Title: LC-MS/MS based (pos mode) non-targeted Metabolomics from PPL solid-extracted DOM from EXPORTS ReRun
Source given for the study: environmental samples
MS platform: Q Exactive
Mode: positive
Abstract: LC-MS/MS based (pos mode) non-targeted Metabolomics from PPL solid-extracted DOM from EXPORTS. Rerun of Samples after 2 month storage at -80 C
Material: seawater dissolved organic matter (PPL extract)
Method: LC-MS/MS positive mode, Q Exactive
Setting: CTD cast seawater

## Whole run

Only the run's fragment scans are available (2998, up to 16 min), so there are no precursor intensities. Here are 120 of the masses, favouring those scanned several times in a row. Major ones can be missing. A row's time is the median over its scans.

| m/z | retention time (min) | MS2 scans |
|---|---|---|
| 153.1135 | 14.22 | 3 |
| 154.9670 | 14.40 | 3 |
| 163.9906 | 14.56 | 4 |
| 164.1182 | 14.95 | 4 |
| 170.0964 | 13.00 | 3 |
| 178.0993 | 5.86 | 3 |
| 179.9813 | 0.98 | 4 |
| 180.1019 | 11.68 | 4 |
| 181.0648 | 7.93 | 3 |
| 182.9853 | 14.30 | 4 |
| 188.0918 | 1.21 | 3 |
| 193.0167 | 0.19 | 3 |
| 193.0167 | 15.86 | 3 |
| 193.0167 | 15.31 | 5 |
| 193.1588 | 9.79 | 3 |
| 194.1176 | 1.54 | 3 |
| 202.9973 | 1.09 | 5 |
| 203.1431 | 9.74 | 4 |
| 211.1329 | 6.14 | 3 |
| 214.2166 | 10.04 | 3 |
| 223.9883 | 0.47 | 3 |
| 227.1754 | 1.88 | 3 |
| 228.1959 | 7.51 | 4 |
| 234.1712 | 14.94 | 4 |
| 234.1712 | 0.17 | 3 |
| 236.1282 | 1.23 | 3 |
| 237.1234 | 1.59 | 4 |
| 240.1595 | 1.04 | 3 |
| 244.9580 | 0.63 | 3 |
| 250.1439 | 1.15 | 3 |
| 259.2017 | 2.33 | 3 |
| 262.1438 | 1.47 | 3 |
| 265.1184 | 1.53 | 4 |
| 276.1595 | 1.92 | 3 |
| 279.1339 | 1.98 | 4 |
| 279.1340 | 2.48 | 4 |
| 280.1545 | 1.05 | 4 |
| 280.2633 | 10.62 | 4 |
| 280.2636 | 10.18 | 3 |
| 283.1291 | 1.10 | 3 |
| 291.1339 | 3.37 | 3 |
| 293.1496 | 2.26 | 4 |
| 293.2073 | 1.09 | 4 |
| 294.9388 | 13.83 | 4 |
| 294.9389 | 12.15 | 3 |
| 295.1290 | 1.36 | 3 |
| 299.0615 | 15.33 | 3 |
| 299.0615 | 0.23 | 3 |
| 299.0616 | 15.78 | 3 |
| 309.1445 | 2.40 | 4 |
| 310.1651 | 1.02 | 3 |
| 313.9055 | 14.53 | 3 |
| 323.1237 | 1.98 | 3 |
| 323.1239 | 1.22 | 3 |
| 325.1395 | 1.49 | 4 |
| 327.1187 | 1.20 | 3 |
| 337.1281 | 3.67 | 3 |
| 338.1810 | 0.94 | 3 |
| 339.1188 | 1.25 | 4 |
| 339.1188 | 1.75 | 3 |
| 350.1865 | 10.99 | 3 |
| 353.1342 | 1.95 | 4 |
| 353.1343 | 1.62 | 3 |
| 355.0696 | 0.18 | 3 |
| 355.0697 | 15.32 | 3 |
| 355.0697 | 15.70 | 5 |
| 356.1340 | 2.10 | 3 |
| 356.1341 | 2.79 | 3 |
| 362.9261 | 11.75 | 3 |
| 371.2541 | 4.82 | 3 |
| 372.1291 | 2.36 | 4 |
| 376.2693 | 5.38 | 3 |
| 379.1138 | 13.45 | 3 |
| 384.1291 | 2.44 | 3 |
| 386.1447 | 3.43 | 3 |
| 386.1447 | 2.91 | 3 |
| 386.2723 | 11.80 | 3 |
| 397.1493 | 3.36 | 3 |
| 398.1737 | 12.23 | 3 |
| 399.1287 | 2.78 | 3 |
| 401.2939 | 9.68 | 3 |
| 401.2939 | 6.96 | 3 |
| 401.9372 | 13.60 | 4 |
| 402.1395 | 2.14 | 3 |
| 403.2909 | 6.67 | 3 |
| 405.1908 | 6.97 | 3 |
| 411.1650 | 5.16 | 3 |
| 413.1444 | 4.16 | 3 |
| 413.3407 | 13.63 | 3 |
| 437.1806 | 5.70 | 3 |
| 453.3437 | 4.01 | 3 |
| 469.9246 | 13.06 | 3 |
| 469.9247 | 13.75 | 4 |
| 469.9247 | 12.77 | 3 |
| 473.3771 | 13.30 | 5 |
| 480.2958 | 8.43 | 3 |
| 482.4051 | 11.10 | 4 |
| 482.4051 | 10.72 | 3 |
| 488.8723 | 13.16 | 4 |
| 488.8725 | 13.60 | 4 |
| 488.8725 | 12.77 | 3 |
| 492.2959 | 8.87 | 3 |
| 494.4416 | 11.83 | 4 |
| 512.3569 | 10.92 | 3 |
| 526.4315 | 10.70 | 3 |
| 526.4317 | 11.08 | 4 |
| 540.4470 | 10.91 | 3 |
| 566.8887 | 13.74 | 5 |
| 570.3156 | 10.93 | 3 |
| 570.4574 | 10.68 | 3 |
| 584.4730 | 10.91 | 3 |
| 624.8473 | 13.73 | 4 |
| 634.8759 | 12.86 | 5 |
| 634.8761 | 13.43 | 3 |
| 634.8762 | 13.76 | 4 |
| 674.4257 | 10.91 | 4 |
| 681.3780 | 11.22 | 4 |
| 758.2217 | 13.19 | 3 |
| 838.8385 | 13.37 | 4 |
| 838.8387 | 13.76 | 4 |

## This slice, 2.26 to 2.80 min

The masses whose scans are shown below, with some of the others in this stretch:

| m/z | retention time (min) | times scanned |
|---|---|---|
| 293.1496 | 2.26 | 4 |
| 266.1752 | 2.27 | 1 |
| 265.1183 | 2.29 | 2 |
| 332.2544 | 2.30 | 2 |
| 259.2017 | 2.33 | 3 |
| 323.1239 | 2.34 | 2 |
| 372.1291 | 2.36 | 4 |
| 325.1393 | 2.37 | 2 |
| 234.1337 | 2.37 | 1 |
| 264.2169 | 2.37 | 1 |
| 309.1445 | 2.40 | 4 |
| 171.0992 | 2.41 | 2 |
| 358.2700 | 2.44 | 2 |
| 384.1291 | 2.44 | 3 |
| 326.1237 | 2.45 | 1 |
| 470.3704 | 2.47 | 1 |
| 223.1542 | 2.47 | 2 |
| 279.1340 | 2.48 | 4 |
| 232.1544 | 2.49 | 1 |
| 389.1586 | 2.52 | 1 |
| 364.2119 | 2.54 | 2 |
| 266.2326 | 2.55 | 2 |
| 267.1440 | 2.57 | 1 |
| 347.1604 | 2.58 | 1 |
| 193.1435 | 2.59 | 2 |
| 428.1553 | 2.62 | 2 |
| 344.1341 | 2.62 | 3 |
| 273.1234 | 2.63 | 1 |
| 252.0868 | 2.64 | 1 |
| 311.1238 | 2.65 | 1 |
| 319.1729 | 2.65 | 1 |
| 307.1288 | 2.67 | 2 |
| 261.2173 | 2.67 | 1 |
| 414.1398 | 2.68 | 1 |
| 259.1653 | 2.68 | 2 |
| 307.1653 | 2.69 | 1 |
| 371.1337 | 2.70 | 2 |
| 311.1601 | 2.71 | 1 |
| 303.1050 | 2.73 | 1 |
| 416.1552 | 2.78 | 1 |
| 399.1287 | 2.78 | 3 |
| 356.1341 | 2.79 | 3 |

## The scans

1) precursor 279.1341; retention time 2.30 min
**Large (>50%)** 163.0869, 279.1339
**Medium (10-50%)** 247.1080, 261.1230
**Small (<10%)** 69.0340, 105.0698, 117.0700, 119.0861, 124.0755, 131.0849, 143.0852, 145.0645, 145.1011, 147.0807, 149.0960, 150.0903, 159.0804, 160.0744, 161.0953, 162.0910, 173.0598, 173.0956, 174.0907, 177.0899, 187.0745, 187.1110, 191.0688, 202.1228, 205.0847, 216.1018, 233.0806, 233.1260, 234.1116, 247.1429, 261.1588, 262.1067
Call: Ion formula probably C14H19N2O4+.
Assigned peaks:
  69.0340 = C4H5O+
  105.0698 = C8H9+ (C6H10N2O4 lost)
  117.0700 = C9H9+ (C5H10N2O4 lost)
  119.0861 = C9H11+ (C5H8N2O4 lost)
  124.0755 = C7H10NO+ (C7H9NO3 lost)
  143.0852 = C11H11+ (C3H8N2O4 lost)
  145.0645 = C10H9O+ (C4H10N2O3 lost)
  145.1011 = C11H13+ (C3H6N2O4 lost)
  147.0807 = C10H11O+ (C4H8N2O3 lost)
  149.0960 = C10H13O+ (C4H6N2O3 lost)
  159.0804 = C11H11O+ (C3H8N2O3 lost)
  162.0910 = C10H12NO+ (C4H7NO3 lost)
  163.0869 = C9H11N2O+ (C5H8O3 lost)
  173.0598 = C11H9O2+ (C3H10N2O2 lost)
  173.0956 = C12H13O+ (C2H6N2O3 lost)
  202.1228 = C13H16NO+ (CH3NO3 lost)
  216.1018 = C13H14NO2+ (CH5NO2 lost)
  233.0806 = C13H13O4+ (CH6N2 lost)
  247.1080 = C13H15N2O3+ (CH4O lost)
  279.1339 = C14H19N2O4+ precursor

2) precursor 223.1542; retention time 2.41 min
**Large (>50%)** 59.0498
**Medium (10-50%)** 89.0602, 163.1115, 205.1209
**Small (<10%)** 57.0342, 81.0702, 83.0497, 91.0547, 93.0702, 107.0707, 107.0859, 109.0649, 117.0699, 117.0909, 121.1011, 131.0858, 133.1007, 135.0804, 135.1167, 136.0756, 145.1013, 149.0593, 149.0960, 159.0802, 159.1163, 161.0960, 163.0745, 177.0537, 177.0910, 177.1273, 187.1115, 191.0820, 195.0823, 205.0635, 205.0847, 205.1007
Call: Likely formula C10H22O5 ([M+H]+, ion C10H23O5+).
Assigned peaks:
  57.0342 = C3H5O+
  59.0498 = C3H7O+ (C7H16O4 lost)
  89.0602 = C4H9O2+ (C6H14O3 lost)
  107.0707 = C4H11O3+ (C6H12O2 lost)
  117.0909 = C6H13O2+ (C4H10O3 lost)
  121.1011 = C9H13+
  135.0804 = C9H11O+

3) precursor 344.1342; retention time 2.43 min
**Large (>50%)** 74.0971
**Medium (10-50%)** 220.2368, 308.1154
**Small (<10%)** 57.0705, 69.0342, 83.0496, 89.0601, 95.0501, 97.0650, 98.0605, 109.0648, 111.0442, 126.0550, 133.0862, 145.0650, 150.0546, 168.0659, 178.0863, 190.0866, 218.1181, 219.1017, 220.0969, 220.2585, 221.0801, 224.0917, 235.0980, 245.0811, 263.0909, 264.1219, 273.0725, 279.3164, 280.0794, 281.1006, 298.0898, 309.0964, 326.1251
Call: Ion formula probably C15H22NO8+.
Assigned peaks:
  57.0705 = C4H9+
  69.0342 = C4H5O+
  74.0971 = C4H12N+
  83.0496 = C5H7O+
  89.0601 = C4H9O2+
  95.0501 = C6H7O+
  97.0650 = C6H9O+
  98.0605 = C5H8NO+
  109.0648 = C7H9O+
  111.0442 = C6H7O2+
  126.0550 = C6H8NO2+
  133.0862 = C6H13O3+
  145.0650 = C10H9O+ (C5H13NO7 lost)
  150.0546 = C8H8NO2+ (C7H14O6 lost)
  168.0659 = C8H10NO3+ (C7H12O5 lost)
  178.0863 = C10H12NO2+ (C5H10O6 lost)
  190.0866 = C11H12NO2+ (C4H10O6 lost)
  218.1181 = C13H16NO2+ (C2H6O6 lost)
  219.1017 = C13H15O3+ (C2H7NO5 lost)
  220.0969 = C12H14NO3+ (C3H8O5 lost)
  224.0917 = C11H14NO4+ (C4H8O4 lost)
  235.0980 = C13H15O4+ (C2H7NO4 lost)
  245.0811 = C14H13O4+
  326.1251 = C15H20NO7+ (H2O lost)

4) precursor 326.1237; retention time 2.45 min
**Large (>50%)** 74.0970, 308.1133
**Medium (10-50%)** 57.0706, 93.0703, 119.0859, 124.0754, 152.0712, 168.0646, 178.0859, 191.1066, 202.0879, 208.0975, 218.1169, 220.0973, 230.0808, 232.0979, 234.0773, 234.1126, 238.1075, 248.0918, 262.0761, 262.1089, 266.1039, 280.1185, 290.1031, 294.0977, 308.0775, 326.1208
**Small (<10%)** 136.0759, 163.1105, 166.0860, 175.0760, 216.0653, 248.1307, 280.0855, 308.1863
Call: Likely formula C15H19NO7 ([M+H]+, ion C15H20NO7+).
Assigned peaks:
  57.0706 = C4H9+
  74.0970 = C4H12N+
  93.0703 = C7H9+
  119.0859 = C9H11+
  124.0754 = C7H10NO+
  136.0759 = C8H10NO+ (C7H10O6 lost)
  152.0712 = C8H10NO2+ (C7H10O5 lost)
  166.0860 = C9H12NO2+ (C6H8O5 lost)
  175.0760 = C11H11O2+ (C4H9NO5 lost)
  178.0859 = C10H12NO2+ (C5H8O5 lost)
  191.1066 = C12H15O2+ (C3H5NO5 lost)
  208.0975 = C11H14NO3+ (C4H6O4 lost)
  216.0653 = C12H10NO3+
  220.0973 = C12H14NO3+ (C3H6O4 lost)
  232.0979 = C13H14NO3+ (C2H6O4 lost)
  234.0773 = C12H12NO4+ (C3H8O3 lost)
  234.1126 = C13H16NO3+ (C2H4O4 lost)
  238.1075 = C12H16NO4+ (C3H4O3 lost)
  248.0918 = C13H14NO4+ (C2H6O3 lost)
  262.1089 = C14H16NO4+ (CH2O2 + H2O lost)
  266.1039 = C13H16NO5+ (C2H4O2 lost)
  280.1185 = C14H18NO5+ (CH2O2 lost)
  290.1031 = C15H16NO5+ (2 H2O lost)
  294.0977 = C14H16NO6+ (CH4O lost)
  308.1133 = C15H18NO6+ (H2O lost)
  326.1208 = C15H20NO7+ precursor
Structure candidates for C15H19NO7 [M+H]+, most likely first:
  20% O=C(O)CCCC(NC(Cc1ccc(O)cc1)C(=O)O)C(=O)O
  4% CC(=O)OC(C)C(NC(Cc1ccc(O)cc1)C(=O)O)C(=O)O
  76% not listed

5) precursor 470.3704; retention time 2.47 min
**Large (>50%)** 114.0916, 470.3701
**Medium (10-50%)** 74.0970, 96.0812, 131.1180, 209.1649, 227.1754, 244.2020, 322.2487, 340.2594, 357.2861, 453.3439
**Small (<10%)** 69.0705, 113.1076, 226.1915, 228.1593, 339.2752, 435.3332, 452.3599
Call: Composition C24H48N5O4+; not identified further. Class: Carboxylic acids and derivatives.
Assigned peaks:
  69.0705 = C5H9+
  74.0970 = C4H12N+
  96.0812 = C6H10N+
  113.1076 = C6H13N2+
  114.0916 = C6H12NO+
  131.1180 = C6H15N2O+
  209.1649 = C12H21N2O+
  226.1915 = C12H24N3O+
  227.1754 = C12H23N2O2+
  228.1593 = C12H22NO3+
  244.2020 = C12H26N3O2+
  357.2861 = C18H37N4O3+ (C6H11NO lost)
  452.3599 = C24H46N5O3+ (H2O lost)
  453.3439 = C24H45N4O4+ (NH3 lost)
  470.3701 = C24H48N5O4+ precursor

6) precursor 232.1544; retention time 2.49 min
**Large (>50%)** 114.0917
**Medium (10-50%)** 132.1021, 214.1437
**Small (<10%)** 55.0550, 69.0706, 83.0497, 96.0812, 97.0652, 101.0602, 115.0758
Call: Composition C11H22NO4+; not identified further.
Assigned peaks:
  55.0550 = C4H7+ (C7H15NO4 lost)
  69.0706 = C5H9+ (C6H13NO4 lost)
  96.0812 = C6H10N+ (C5H12O4 lost)
  101.0602 = C5H9O2+ (C6H13NO2 lost)
  114.0917 = C6H12NO+ (C5H10O3 lost)
  132.1021 = C6H14NO2+ (C5H8O2 lost)
  214.1437 = C11H20NO3+ (H2O lost)

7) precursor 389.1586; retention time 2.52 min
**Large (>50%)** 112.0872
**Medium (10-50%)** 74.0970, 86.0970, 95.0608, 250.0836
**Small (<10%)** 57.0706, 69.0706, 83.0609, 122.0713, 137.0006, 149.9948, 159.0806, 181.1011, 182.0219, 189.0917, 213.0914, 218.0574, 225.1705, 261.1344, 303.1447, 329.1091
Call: Small ions: 122.0713 C6H8N3+, 112.0872 C5H10N3+, 95.0608 C5H7N2+, 86.0970 C5H12N+, 74.0970 C4H12N+. Commonly read as 86.0970 (leucine or isoleucine immonium), though other structures fit.

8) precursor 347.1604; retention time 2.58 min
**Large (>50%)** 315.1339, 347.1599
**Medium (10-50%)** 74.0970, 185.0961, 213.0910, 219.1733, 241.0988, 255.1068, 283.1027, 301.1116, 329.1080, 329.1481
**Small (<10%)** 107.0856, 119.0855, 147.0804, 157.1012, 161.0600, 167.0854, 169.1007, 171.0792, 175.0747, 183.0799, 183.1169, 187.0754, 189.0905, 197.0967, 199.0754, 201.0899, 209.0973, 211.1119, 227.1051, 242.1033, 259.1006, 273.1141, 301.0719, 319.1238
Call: Likely formula C18H22N2O5 ([M+H]+, ion C18H23N2O5+). A better scan would help confirm this.
Assigned peaks:
  74.0970 = C4H12N+
  107.0856 = C8H11+
  119.0855 = C9H11+
  147.0804 = C10H11O+
  157.1012 = C12H13+ (C6H10N2O5 lost)
  161.0600 = C10H9O2+ (C8H14N2O3 lost)
  167.0854 = C13H11+ (C5H12N2O5 lost)
  183.1169 = C14H15+ (C4H8N2O5 lost)
  185.0961 = C13H13O+ (C5H10N2O4 lost)
  187.0754 = C12H11O2+ (C6H12N2O3 lost)
  197.0967 = C14H13O+ (C4H10N2O4 lost)
  199.0754 = C13H11O2+ (C5H12N2O3 lost)
  209.0973 = C15H13O+ (C3H10N2O4 lost)
  211.1119 = C15H15O+ (C3H8N2O4 lost)
  213.0910 = C14H13O2+ (C4H10N2O3 lost)
  241.0988 = C14H13N2O2+ (C4H10O3 lost)
  315.1339 = C17H19N2O4+ (CH4O lost)
  347.1599 = C18H23N2O5+ precursor

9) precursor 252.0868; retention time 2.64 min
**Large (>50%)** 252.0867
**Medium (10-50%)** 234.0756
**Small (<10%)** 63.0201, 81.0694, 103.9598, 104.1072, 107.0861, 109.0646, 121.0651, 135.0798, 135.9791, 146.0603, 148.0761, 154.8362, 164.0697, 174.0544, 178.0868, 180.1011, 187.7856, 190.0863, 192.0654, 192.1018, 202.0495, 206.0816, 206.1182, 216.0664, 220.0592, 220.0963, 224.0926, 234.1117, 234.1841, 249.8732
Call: Composition C12H14NO5+; not identified further.

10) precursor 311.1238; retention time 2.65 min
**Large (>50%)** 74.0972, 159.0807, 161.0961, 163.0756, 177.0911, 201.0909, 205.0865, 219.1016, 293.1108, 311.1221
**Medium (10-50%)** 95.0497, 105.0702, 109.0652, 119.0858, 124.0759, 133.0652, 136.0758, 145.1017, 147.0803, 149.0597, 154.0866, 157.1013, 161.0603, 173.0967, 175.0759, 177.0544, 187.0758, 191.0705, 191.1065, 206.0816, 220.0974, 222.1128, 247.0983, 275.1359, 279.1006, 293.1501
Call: Ion formula probably C14H19N2O6+.
Assigned peaks:
  74.0972 = C4H12N+
  95.0497 = C6H7O+
  105.0702 = C8H9+
  109.0652 = C7H9O+
  119.0858 = C9H11+ (C5H8N2O6 lost)
  124.0759 = C7H10NO+ (C7H9NO5 lost)
  133.0652 = C9H9O+ (C5H10N2O5 lost)
  136.0758 = C8H10NO+ (C6H9NO5 lost)
  145.1017 = C11H13+ (C3H6N2O6 lost)
  147.0803 = C10H11O+ (C4H8N2O5 lost)
  149.0597 = C9H9O2+ (C5H10N2O4 lost)
  154.0866 = C8H12NO2+ (C6H7NO4 lost)
  157.1013 = C12H13+ (C2H6N2O6 lost)
  159.0807 = C11H11O+ (C3H8N2O5 lost)
  161.0603 = C10H9O2+ (C4H10N2O4 lost)
  161.0961 = C11H13O+ (C3H6N2O5 lost)
  163.0756 = C10H11O2+ (C4H8N2O4 lost)
  173.0967 = C12H13O+ (C2H6N2O5 lost)
  175.0759 = C11H11O2+ (C3H8N2O4 lost)
  177.0544 = C10H9O3+ (C4H10N2O3 lost)
  177.0911 = C11H13O2+ (C3H6N2O4 lost)
  187.0758 = C12H11O2+ (C2H8N2O4 lost)
  191.0705 = C11H11O3+ (C3H8N2O3 lost)
  191.1065 = C12H15O2+ (C2H4N2O4 lost)
  201.0909 = C13H13O2+ (CH6N2O4 lost)
  205.0865 = C12H13O3+ (C2H6N2O3 lost)
  206.0816 = C11H12NO3+ (C3H7NO3 lost)
  219.1016 = C13H15O3+ (CH4N2O3 lost)
  220.0974 = C12H14NO3+ (C2H5NO3 lost)
  222.1128 = C12H16NO3+ (C2H3NO3 lost)
  311.1221 = C14H19N2O6+ precursor

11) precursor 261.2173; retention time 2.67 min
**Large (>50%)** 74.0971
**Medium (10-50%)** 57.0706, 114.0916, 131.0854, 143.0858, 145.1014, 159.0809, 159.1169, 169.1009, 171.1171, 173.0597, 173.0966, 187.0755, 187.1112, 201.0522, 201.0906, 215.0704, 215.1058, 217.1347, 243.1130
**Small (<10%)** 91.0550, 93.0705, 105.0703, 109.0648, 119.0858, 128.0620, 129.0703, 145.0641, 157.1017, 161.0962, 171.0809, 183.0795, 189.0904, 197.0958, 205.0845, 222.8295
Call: Small ions: 114.0916 C6H12NO+, 74.0971 C4H12N+.

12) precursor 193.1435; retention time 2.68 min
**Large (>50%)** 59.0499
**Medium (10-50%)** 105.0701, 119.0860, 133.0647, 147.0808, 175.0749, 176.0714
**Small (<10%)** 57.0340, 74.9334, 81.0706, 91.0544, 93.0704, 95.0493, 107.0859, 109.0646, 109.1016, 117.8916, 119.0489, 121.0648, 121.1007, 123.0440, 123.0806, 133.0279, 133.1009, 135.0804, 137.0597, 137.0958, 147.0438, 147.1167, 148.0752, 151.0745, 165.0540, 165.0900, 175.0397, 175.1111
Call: Ion formula probably C9H21O4+.
Assigned peaks:
  57.0340 = C3H5O+
  59.0499 = C3H7O+ (C6H14O3 lost)
  81.0706 = C6H9+
  91.0544 = C7H7+
  93.0704 = C7H9+
  95.0493 = C6H7O+
  105.0701 = C8H9+
  109.0646 = C7H9O+
  121.1007 = C9H13+
  123.0806 = C8H11O+

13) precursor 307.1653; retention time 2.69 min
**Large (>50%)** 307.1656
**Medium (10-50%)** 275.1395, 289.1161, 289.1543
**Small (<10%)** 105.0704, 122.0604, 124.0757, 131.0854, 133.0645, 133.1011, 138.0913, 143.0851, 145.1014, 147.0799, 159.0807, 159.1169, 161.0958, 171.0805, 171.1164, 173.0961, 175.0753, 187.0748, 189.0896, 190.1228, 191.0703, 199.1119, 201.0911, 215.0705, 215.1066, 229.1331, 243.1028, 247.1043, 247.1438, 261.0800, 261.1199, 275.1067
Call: Ion formula probably C16H23N2O4+.
Assigned peaks:
  105.0704 = C8H9+
  122.0604 = C7H8NO+ (C9H15NO3 lost)
  124.0757 = C7H10NO+ (C9H13NO3 lost)
  131.0854 = C10H11+ (C6H12N2O4 lost)
  133.0645 = C9H9O+ (C7H14N2O3 lost)
  133.1011 = C10H13+ (C6H10N2O4 lost)
  138.0913 = C8H12NO+ (C8H11NO3 lost)
  143.0851 = C11H11+ (C5H12N2O4 lost)
  145.1014 = C11H13+ (C5H10N2O4 lost)
  159.0807 = C11H11O+ (C5H12N2O3 lost)
  159.1169 = C12H15+ (C4H8N2O4 lost)
  161.0958 = C11H13O+ (C5H10N2O3 lost)
  171.0805 = C12H11O+ (C4H12N2O3 lost)
  171.1164 = C13H15+ (C3H8N2O4 lost)
  173.0961 = C12H13O+ (C4H10N2O3 lost)
  175.0753 = C11H11O2+ (C5H12N2O2 lost)
  190.1228 = C12H16NO+ (C4H7NO3 lost)
  191.0703 = C11H11O3+ (C5H12N2O lost)
  199.1119 = C14H15O+ (C2H8N2O3 lost)
  201.0911 = C13H13O2+ (C3H10N2O2 lost)
  215.0705 = C13H11O3+
  215.1066 = C14H15O2+ (C2H8N2O2 lost)
  243.1028 = C15H15O3+
  275.1395 = C15H19N2O3+ (CH4O lost)
  307.1656 = C16H23N2O4+ precursor

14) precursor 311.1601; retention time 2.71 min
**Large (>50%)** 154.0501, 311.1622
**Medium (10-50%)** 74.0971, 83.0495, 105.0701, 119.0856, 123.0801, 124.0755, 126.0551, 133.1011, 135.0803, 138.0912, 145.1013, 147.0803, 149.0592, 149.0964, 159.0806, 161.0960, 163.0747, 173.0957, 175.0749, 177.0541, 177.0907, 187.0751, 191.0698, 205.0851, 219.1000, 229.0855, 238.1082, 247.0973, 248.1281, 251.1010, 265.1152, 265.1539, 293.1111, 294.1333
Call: Ion formula probably C15H23N2O5+.
Assigned peaks:
  74.0971 = C4H12N+
  83.0495 = C5H7O+
  105.0701 = C8H9+
  119.0856 = C9H11+ (C6H12N2O5 lost)
  123.0801 = C8H11O+ (C7H12N2O4 lost)
  124.0755 = C7H10NO+ (C8H13NO4 lost)
  126.0551 = C6H8NO2+ (C9H15NO3 lost)
  133.1011 = C10H13+ (C5H10N2O5 lost)
  135.0803 = C9H11O+ (C6H12N2O4 lost)
  138.0912 = C8H12NO+ (C7H11NO4 lost)
  145.1013 = C11H13+ (C4H10N2O5 lost)
  147.0803 = C10H11O+ (C5H12N2O4 lost)
  149.0592 = C9H9O2+ (C6H14N2O3 lost)
  149.0964 = C10H13O+ (C5H10N2O4 lost)
  154.0501 = C7H8NO3+ (C8H15NO2 lost)
  159.0806 = C11H11O+ (C4H12N2O4 lost)
  161.0960 = C11H13O+ (C4H10N2O4 lost)
  173.0957 = C12H13O+ (C3H10N2O4 lost)
  175.0749 = C11H11O2+ (C4H12N2O3 lost)
  177.0907 = C11H13O2+ (C4H10N2O3 lost)
  187.0751 = C12H11O2+
  238.1082 = C12H16NO4+ (C3H7NO lost)
  247.0973 = C14H15O4+
  248.1281 = C14H18NO3+ (CH5NO2 lost)
  311.1622 = C15H23N2O5+ precursor

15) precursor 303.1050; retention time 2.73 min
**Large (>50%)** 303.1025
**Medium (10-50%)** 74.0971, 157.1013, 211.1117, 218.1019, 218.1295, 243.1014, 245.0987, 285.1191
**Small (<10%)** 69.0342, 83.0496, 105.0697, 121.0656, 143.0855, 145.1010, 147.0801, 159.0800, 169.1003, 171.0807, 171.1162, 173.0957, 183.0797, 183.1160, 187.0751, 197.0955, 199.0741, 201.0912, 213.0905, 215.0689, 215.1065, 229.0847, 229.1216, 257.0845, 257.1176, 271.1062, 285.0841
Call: Small ions: 157.1013 C12H13+, 143.0855 C11H11+, 121.0656 C8H9O+, 105.0697 C8H9+, 83.0496 C5H7O+.

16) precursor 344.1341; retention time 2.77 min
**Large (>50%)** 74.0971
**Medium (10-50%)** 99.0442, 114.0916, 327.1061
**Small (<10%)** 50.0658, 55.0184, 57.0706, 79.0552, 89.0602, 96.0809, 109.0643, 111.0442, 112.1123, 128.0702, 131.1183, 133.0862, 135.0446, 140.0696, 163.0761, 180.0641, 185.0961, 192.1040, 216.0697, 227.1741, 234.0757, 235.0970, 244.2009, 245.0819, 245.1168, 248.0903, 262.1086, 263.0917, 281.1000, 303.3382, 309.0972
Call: Ion formula probably C15H22NO8+.
Assigned peaks:
  57.0706 = C4H9+
  74.0971 = C4H12N+
  79.0552 = C6H7+
  89.0602 = C4H9O2+
  96.0809 = C6H10N+
  99.0442 = C5H7O2+
  109.0643 = C7H9O+
  111.0442 = C6H7O2+
  112.1123 = C7H14N+
  114.0916 = C6H12NO+
  128.0702 = C6H10NO2+
  133.0862 = C6H13O3+
  135.0446 = C8H7O2+
  163.0761 = C10H11O2+ (C5H11NO6 lost)
  185.0961 = C13H13O+
  235.0970 = C13H15O4+ (C2H7NO4 lost)
  245.0819 = C14H13O4+
  262.1086 = C14H16NO4+
  263.0917 = C14H15O5+
  309.0972 = C15H17O7+ (H2O + NH3 lost)

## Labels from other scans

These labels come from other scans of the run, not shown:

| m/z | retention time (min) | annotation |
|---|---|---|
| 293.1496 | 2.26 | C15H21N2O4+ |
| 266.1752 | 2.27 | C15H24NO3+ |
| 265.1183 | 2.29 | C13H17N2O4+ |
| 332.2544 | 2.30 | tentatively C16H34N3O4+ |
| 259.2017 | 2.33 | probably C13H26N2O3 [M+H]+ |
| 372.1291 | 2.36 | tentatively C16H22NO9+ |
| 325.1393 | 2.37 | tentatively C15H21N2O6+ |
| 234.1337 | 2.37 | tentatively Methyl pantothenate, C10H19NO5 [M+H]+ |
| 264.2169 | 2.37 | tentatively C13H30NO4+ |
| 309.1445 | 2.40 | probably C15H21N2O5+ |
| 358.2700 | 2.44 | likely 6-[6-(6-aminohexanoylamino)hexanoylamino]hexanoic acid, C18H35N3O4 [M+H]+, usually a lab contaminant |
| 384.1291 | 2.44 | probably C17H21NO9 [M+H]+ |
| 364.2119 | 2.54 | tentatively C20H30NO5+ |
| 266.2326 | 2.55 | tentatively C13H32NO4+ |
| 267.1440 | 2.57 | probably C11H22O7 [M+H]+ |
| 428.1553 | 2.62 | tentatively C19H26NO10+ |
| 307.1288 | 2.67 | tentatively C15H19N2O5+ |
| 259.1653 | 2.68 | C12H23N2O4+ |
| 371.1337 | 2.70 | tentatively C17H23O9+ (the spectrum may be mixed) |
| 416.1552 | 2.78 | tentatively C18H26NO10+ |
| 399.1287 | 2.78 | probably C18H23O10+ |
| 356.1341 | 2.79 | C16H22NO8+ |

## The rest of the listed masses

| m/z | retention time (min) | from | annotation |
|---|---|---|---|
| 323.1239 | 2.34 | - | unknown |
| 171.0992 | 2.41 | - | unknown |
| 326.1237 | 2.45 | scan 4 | probably C15H19NO7 [M+H]+ |
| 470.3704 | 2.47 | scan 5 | C24H48N5O4+ |
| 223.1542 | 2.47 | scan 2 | probably C10H22O5 [M+H]+ |
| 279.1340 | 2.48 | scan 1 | tentatively C14H19N2O4+ |
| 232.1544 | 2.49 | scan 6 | C11H22NO4+ |
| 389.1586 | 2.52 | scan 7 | unknown |
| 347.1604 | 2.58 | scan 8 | probably C18H22N2O5 [M+H]+ |
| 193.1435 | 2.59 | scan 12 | tentatively C9H21O4+ |
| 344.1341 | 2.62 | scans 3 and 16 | tentatively C15H22NO8+ |
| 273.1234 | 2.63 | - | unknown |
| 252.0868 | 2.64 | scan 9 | probably C12H14NO5+ |
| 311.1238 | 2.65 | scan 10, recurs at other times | tentatively C14H19N2O6+ (perhaps background, or a peak's tail) |
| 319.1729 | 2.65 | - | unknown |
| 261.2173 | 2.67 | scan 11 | unknown |
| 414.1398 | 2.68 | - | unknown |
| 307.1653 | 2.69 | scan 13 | tentatively C16H23N2O4+ |
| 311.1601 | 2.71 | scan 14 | tentatively C15H23N2O5+ |
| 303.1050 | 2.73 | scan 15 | unknown |